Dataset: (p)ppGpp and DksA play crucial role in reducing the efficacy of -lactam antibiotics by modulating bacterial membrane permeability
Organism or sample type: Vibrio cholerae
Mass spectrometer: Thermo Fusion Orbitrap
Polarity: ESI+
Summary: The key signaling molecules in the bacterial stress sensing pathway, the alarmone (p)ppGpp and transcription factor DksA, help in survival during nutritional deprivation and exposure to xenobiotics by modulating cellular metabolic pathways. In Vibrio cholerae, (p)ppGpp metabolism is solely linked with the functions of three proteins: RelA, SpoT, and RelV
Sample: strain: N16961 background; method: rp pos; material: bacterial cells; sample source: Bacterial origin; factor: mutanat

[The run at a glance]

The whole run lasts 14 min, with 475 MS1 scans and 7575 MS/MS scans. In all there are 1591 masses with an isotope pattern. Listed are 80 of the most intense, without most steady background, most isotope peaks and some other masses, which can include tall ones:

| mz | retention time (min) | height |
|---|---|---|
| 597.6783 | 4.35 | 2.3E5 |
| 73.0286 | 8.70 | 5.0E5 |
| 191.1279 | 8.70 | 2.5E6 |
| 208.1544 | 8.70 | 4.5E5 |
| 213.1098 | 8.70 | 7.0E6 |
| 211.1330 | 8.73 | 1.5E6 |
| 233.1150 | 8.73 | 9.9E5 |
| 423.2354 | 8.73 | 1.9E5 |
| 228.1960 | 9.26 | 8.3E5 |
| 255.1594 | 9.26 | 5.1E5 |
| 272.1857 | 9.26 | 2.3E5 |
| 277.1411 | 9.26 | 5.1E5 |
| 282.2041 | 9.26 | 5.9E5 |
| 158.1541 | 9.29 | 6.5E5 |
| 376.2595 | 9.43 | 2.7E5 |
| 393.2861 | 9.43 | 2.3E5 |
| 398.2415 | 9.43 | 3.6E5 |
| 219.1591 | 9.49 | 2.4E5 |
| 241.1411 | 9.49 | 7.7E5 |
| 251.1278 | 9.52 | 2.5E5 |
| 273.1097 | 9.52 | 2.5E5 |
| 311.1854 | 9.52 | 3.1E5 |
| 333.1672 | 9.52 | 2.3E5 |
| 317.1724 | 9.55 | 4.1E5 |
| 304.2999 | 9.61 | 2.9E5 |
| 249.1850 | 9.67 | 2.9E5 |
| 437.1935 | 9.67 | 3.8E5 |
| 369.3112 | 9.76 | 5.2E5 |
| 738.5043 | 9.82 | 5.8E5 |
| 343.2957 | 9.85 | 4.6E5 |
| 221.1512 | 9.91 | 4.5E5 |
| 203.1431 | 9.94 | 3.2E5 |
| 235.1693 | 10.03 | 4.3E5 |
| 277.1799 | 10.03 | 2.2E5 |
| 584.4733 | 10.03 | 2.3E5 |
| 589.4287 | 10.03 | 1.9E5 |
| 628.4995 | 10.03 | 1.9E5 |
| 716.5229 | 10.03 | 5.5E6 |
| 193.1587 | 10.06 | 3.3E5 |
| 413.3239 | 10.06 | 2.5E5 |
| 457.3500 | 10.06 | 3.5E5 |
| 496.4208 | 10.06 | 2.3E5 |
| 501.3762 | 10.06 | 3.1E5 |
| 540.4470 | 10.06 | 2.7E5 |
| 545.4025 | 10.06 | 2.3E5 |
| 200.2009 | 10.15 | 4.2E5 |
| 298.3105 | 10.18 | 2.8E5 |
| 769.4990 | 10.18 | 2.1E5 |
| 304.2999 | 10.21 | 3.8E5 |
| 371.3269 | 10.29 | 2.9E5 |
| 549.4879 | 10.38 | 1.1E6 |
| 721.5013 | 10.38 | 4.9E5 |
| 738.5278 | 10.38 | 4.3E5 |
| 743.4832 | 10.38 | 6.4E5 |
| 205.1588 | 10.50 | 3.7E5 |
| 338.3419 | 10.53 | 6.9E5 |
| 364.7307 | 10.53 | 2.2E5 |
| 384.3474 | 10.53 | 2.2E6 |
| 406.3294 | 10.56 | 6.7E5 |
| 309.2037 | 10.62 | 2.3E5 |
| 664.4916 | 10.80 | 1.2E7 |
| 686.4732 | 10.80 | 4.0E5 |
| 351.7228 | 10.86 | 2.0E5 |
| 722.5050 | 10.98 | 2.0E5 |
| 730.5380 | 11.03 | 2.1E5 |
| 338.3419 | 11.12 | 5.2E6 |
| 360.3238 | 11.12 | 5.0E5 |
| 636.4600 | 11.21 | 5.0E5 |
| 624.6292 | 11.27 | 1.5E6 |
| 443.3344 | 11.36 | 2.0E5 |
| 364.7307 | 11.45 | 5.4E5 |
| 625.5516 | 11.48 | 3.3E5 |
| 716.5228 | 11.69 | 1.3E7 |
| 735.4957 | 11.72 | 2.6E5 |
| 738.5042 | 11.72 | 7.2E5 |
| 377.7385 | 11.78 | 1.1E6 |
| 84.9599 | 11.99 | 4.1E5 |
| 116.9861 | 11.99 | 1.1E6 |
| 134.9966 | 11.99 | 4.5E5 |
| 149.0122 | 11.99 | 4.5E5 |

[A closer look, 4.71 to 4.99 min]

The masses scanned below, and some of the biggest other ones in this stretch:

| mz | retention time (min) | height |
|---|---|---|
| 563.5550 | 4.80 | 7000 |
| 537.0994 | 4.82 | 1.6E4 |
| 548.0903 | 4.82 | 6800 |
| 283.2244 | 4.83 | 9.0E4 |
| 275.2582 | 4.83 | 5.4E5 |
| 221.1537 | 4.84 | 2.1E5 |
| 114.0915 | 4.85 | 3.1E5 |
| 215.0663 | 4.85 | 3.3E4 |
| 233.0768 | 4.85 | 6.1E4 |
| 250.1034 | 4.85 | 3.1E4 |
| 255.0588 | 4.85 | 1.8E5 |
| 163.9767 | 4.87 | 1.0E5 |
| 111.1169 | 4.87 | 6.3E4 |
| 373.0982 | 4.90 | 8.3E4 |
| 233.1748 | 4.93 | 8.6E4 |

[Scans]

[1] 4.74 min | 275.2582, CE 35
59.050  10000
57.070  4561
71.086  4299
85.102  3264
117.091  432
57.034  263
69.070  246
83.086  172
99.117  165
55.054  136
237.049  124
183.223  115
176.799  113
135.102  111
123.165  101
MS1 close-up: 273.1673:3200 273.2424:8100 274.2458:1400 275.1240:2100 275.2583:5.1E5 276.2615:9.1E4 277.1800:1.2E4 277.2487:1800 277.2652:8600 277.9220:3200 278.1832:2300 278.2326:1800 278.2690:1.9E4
Ion C16H35O3+, likely [M+H]+ of C16H34O3; structure open. (p = 0.99).
Ranked candidates for C16H34O3 [M+H]+: 1-(1-decoxypropan-2-yloxy)propan-2-ol, CCCCCCCCCCOCC(C)OCC(C)O 0.11; CC(C)CCCC(C)CCOCC(C)OCC(C)O (in silico) 0.08; something else 0.81
Assigned peaks: 57.070 C4H9+; 59.050 C3H7O+; 71.086 C5H11+; 85.102 C6H13+; 117.091 C6H13O2+

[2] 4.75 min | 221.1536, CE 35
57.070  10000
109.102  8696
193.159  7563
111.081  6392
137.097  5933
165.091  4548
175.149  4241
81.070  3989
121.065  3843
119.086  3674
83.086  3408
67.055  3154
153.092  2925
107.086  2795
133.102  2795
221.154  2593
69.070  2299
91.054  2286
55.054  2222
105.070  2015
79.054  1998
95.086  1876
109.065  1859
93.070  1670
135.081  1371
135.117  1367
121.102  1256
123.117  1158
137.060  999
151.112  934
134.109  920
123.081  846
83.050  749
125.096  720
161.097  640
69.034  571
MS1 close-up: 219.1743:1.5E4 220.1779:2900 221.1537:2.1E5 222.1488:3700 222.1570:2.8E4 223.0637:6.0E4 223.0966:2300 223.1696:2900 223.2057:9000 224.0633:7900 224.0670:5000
Ion formula C14H21O2+; adduct and structure open. (p = 1.00).
Assigned peaks: 55.054 C4H7+; 57.070 C4H9+; 67.055 C5H7+; 69.034 C4H5O+; 69.070 C5H9+; 79.054 C6H7+; 81.070 C6H9+; 83.050 C5H7O+; 83.086 C6H11+; 91.054 C7H7+; 93.070 C7H9+; 95.086 C7H11+; 105.070 C8H9+; 107.086 C8H11+; 109.065 C7H9O+; 109.102 C8H13+; 111.081 C7H11O+; 119.086 C9H11+; 121.065 C8H9O+; 121.102 C9H13+; 123.081 C8H11O+ (C6H10O lost); 123.117 C9H15+ (C5H6O2 lost); 125.096 C8H13O+ (C6H8O lost); 133.102 C10H13+ (C4H8O2 lost); 135.081 C9H11O+ (C5H10O lost); 135.117 C10H15+ (C4H6O2 lost); 137.060 C8H9O2+ (C6H12 lost); 137.097 C9H13O+ (C5H8O lost); 151.112 C10H15O+ (C4H6O lost); 153.092 C9H13O2+ (C5H8 lost); 161.097 C11H13O+ (C3H8O lost); 165.091 C10H13O2+ (C4H8 lost); 175.149 C13H19+ (CH2O2 lost); 193.159 C13H21O+ (CO lost); 221.154 C14H21O2+ precursor

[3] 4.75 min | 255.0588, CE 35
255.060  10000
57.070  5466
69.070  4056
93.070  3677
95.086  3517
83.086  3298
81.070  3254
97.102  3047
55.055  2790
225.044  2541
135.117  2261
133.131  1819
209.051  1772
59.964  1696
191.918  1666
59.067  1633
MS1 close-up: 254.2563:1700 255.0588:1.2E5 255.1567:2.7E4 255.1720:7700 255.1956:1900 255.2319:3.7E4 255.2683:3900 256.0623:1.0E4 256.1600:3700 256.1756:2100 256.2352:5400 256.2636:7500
[M+Na]+ of C8H12N2O6; best candidate, uncertain: CC(NC(=O)C(=O)NC(C)C(=O)O)C(=O)O. Another ion of the same compound would help confirm this. (p = 0.59).
Assigned peaks: 55.055 C4H7+; 57.070 C4H9+; 69.070 C5H9+; 81.070 C6H9+; 83.086 C6H11+; 93.070 C7H9+; 95.086 C7H11+; 255.060 C8H12N2NaO6+ precursor

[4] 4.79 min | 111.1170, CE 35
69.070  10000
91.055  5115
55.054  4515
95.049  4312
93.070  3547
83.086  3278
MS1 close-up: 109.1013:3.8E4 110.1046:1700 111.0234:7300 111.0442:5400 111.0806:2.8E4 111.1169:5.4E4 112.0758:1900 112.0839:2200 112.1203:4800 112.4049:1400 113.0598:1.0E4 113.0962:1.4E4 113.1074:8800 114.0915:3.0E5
Ion formula C8H15+; adduct and structure open. (p = 1.00).
Assigned peaks: 55.054 C4H7+ (C4H8 lost); 69.070 C5H9+ (C3H6 lost); 83.086 C6H11+ (C2H4 lost)

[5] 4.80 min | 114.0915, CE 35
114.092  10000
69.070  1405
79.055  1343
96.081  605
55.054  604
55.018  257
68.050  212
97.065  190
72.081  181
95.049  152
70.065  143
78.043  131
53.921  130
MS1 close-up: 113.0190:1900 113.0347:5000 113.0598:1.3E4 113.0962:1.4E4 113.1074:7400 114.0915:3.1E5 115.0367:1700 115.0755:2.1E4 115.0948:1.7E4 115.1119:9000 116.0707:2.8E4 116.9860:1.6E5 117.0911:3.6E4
Ion formula C6H12NO+; adduct and structure open. (p = 1.00).
Assigned peaks: 55.018 C3H3O+ (C3H9N lost); 55.054 C4H7+ (C2H5NO lost); 68.050 C4H6N+ (C2H6O lost); 69.070 C5H9+ (CH3NO lost); 70.065 C4H8N+ (C2H4O lost); 72.081 C4H10N+ (C2H2O lost); 79.055 C6H7+ (H2O + NH3 lost); 96.081 C6H10N+ (H2O lost); 97.065 C6H9O+ (NH3 lost); 114.092 C6H12NO+ precursor

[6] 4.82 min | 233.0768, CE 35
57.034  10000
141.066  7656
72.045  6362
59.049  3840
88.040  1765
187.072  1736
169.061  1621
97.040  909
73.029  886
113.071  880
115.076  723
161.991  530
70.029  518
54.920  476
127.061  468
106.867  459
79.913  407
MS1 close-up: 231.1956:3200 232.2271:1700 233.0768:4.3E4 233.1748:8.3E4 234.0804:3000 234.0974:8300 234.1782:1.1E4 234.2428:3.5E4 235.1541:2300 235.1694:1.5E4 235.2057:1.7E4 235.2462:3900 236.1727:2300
Comes out with scan 3, and together they fit one molecule, C8H12N2O6, as [M+Na]+ there and [M+H]+ here. [M+H]+ of C8H12N2O6; best candidate, uncertain: CC(NC(=O)C(=O)NC(C)C(=O)O)C(=O)O. (p = 0.64) The spectrum may be mixed.
Ranked candidates for C8H12N2O6 [M+H]+: CC(NC(=O)C(=O)NC(C)C(=O)O)C(=O)O 0.64; something else 0.36
Assigned peaks: 57.034 C3H5O+; 59.049 C3H7O+; 70.029 C3H4NO+; 72.045 C3H6NO+; 73.029 C3H5O2+; 88.040 C3H6NO2+; 97.040 C4H5N2O+; 113.071 C5H9N2O+; 115.076 C6H11O2+; 141.066 C6H9N2O2+ (C2H4O4 lost); 169.061 C7H9N2O3+ (CH2O2 + H2O lost); 187.072 C7H11N2O4+ (CH2O2 lost)

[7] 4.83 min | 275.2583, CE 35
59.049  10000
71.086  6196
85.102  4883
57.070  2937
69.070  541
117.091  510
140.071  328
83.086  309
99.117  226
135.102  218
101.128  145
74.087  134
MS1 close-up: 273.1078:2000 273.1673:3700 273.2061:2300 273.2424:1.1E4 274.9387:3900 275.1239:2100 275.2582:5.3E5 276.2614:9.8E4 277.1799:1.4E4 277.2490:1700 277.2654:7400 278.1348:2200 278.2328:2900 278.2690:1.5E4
Ion C16H35O3+, likely [M+H]+ of C16H34O3; structure open. (p = 0.99).
Ranked candidates for C16H34O3 [M+H]+: 1-(1-decoxypropan-2-yloxy)propan-2-ol, CCCCCCCCCCOCC(C)OCC(C)O 0.11; CC(C)CCCC(C)CCOCC(C)OCC(C)O (in silico) 0.08; something else 0.81
Assigned peaks: 57.070 C4H9+; 59.049 C3H7O+; 69.070 C5H9+; 71.086 C5H11+; 85.102 C6H13+; 117.091 C6H13O2+

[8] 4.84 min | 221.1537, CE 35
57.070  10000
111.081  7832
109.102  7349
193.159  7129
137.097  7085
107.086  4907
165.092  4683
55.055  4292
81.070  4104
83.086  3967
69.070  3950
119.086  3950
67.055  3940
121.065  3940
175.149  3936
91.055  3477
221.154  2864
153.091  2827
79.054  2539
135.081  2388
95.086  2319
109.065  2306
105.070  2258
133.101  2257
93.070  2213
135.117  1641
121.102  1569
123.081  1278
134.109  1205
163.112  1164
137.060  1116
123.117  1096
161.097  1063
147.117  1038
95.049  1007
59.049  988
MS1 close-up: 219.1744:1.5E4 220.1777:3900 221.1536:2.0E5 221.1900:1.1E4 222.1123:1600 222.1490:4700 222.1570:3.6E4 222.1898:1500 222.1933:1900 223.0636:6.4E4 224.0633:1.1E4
Ion formula C14H21O2+; adduct and structure open. (p = 1.00).
Assigned peaks: 55.055 C4H7+; 57.070 C4H9+; 59.049 C3H7O+; 67.055 C5H7+; 69.070 C5H9+; 79.054 C6H7+; 81.070 C6H9+; 83.086 C6H11+; 91.055 C7H7+; 93.070 C7H9+; 95.049 C6H7O+; 95.086 C7H11+; 105.070 C8H9+; 107.086 C8H11+; 109.065 C7H9O+; 109.102 C8H13+; 111.081 C7H11O+; 119.086 C9H11+; 121.065 C8H9O+; 121.102 C9H13+; 123.081 C8H11O+ (C6H10O lost); 123.117 C9H15+ (C5H6O2 lost); 133.101 C10H13+ (C4H8O2 lost); 134.109 C10H14+•; 135.081 C9H11O+ (C5H10O lost); 135.117 C10H15+ (C4H6O2 lost); 137.060 C8H9O2+ (C6H12 lost); 137.097 C9H13O+ (C5H8O lost); 147.117 C11H15+ (C3H6O2 lost); 153.091 C9H13O2+ (C5H8 lost); 161.097 C11H13O+ (C3H8O lost); 163.112 C11H15O+ (C3H6O lost); 165.092 C10H13O2+ (C4H8 lost); 175.149 C13H19+ (CH2O2 lost); 193.159 C13H21O+ (CO lost); 221.154 C14H21O2+ precursor

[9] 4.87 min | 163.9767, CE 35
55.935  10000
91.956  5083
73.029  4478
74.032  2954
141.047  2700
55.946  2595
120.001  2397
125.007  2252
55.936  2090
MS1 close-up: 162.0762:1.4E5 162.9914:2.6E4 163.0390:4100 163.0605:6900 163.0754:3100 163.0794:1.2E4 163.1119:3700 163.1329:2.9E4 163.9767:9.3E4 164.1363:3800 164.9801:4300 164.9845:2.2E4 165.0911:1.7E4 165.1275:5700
Reads as iron adduct ion (FeC3H8O4+). A better scan would help confirm this. (p = 0.83)

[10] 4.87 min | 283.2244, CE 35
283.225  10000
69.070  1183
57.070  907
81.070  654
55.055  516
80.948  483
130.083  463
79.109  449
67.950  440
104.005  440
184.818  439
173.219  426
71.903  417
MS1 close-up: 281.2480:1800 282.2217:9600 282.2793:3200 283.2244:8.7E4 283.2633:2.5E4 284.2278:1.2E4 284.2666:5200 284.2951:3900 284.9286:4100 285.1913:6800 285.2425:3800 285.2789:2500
Ion formula C15H32NaO3+; adduct and structure open. Another ion of the same compound would help confirm this.

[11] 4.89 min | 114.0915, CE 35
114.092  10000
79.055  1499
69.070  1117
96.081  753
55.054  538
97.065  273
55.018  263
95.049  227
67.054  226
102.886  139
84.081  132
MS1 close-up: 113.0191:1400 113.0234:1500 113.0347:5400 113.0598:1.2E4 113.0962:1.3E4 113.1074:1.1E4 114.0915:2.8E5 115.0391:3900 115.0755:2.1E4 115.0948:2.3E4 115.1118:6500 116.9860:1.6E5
Ion formula C6H12NO+; adduct and structure open. (p = 1.00).
Assigned peaks: 55.018 C3H3O+ (C3H9N lost); 55.054 C4H7+ (C2H5NO lost); 67.054 C5H7+ (CH5NO lost); 69.070 C5H9+ (CH3NO lost); 79.055 C6H7+ (H2O + NH3 lost); 84.081 C5H10N+ (CH2O lost); 96.081 C6H10N+ (H2O lost); 97.065 C6H9O+ (NH3 lost); 114.092 C6H12NO+ precursor

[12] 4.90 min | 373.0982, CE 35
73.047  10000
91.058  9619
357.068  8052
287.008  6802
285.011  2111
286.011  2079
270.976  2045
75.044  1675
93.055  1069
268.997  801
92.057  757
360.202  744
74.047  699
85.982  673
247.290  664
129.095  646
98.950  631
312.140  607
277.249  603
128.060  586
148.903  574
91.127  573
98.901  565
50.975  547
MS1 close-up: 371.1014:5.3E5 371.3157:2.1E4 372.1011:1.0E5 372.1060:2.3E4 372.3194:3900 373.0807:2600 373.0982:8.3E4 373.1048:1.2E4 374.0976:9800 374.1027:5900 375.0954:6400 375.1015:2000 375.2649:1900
Likely siloxane background ion. (p = 0.95)

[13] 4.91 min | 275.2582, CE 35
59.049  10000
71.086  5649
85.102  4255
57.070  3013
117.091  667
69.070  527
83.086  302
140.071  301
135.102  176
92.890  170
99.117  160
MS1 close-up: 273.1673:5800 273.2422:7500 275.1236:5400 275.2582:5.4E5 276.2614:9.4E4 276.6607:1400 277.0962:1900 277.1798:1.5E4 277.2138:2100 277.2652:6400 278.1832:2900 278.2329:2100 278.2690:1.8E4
Ion C16H35O3+, likely [M+H]+ of C16H34O3; structure open. (p = 0.99).
Ranked candidates for C16H34O3 [M+H]+: 1-(1-decoxypropan-2-yloxy)propan-2-ol, CCCCCCCCCCOCC(C)OCC(C)O 0.11; CC(C)CCCC(C)CCOCC(C)OCC(C)O (in silico) 0.08; something else 0.81
Assigned peaks: 57.070 C4H9+; 59.049 C3H7O+; 69.070 C5H9+; 71.086 C5H11+; 85.102 C6H13+; 117.091 C6H13O2+

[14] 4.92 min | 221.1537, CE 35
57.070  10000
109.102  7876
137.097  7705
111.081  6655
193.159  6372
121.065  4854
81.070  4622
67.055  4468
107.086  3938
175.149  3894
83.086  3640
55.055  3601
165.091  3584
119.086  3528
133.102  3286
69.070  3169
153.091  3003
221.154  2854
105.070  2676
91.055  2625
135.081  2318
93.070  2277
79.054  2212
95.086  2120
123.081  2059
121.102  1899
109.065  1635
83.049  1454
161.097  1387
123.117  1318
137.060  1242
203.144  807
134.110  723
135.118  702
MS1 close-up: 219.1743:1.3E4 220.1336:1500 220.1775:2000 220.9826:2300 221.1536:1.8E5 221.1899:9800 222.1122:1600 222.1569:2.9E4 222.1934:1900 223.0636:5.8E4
Ion formula C14H21O2+; adduct and structure open. (p = 1.00).
Assigned peaks: 55.055 C4H7+; 57.070 C4H9+; 67.055 C5H7+; 69.070 C5H9+; 79.054 C6H7+; 81.070 C6H9+; 83.049 C5H7O+; 83.086 C6H11+; 91.055 C7H7+; 93.070 C7H9+; 95.086 C7H11+; 105.070 C8H9+; 107.086 C8H11+; 109.065 C7H9O+; 109.102 C8H13+; 111.081 C7H11O+; 119.086 C9H11+; 121.065 C8H9O+; 121.102 C9H13+; 123.081 C8H11O+ (C6H10O lost); 123.117 C9H15+ (C5H6O2 lost); 133.102 C10H13+ (C4H8O2 lost); 135.081 C9H11O+ (C5H10O lost); 135.118 C10H15+ (C4H6O2 lost); 137.060 C8H9O2+ (C6H12 lost); 137.097 C9H13O+ (C5H8O lost); 153.091 C9H13O2+ (C5H8 lost); 161.097 C11H13O+ (C3H8O lost); 165.091 C10H13O2+ (C4H8 lost); 175.149 C13H19+ (CH2O2 lost); 193.159 C13H21O+ (CO lost); 203.144 C14H19O+ (H2O lost); 221.154 C14H21O2+ precursor

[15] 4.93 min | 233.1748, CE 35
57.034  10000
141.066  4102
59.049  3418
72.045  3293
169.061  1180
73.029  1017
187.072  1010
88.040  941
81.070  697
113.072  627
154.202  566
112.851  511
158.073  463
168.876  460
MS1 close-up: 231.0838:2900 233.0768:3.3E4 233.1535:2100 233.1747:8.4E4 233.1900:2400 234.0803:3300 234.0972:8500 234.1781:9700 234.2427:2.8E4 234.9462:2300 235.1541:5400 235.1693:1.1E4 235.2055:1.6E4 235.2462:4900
Ion formula C12H25O4+; adduct and structure open. (p = 0.92).
Assigned peaks: 57.034 C3H5O+; 59.049 C3H7O+; 73.029 C3H5O2+; 81.070 C6H9+

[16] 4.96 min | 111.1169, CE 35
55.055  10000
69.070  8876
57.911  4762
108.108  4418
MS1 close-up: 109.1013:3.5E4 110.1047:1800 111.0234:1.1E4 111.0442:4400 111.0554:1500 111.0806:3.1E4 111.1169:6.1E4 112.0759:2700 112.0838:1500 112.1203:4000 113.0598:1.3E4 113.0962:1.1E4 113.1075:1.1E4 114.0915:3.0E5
Ion formula C8H15+; adduct and structure open. (p = 1.00).
Assigned peaks: 55.055 C4H7+ (C4H8 lost); 69.070 C5H9+ (C3H6 lost)

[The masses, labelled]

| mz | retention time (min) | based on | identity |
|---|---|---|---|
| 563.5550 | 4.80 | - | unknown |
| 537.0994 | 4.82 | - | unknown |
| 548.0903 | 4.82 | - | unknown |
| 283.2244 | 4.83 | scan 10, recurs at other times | probably C15H32NaO3+ (perhaps background, or a peak's tail) |
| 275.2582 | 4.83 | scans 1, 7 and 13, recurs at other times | probably C16H34O3 [M+H]+ (perhaps background, or a peak's tail) |
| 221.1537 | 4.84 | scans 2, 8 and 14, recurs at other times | C14H21O2+ (perhaps background, or a peak's tail) |
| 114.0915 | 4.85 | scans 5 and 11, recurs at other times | C6H12NO+ (perhaps background, or a peak's tail) |
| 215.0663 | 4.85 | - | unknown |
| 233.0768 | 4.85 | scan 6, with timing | probably [M+H]+ of the molecule that gives 255.0588 (tentatively CC(NC(=O)C(=O)NC(C)C(=O)O)C(=O)O) |
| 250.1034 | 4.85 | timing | probably [M+NH4]+ of the molecule that gives 255.0588 (tentatively CC(NC(=O)C(=O)NC(C)C(=O)O)C(=O)O) |
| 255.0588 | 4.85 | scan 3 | tentatively CC(NC(=O)C(=O)NC(C)C(=O)O)C(=O)O, C8H12N2O6 [M+Na]+ |
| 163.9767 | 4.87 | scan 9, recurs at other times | probably an iron adduct ion (perhaps background, or a peak's tail) |
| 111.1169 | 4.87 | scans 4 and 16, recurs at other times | C8H15+ (perhaps background, or a peak's tail) |
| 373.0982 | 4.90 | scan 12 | probably a siloxane background ion |
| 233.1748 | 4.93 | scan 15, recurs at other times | C12H25O4+ (perhaps background, or a peak's tail) |

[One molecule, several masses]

- At 4.85 min, 3 masses probably come from one molecule, tentatively CC(NC(=O)C(=O)NC(C)C(=O)O)C(=O)O (C8H12N2O6): 255.0588 [M+Na]+, 233.0768 [M+H]+ and 250.1034 [M+NH4]+.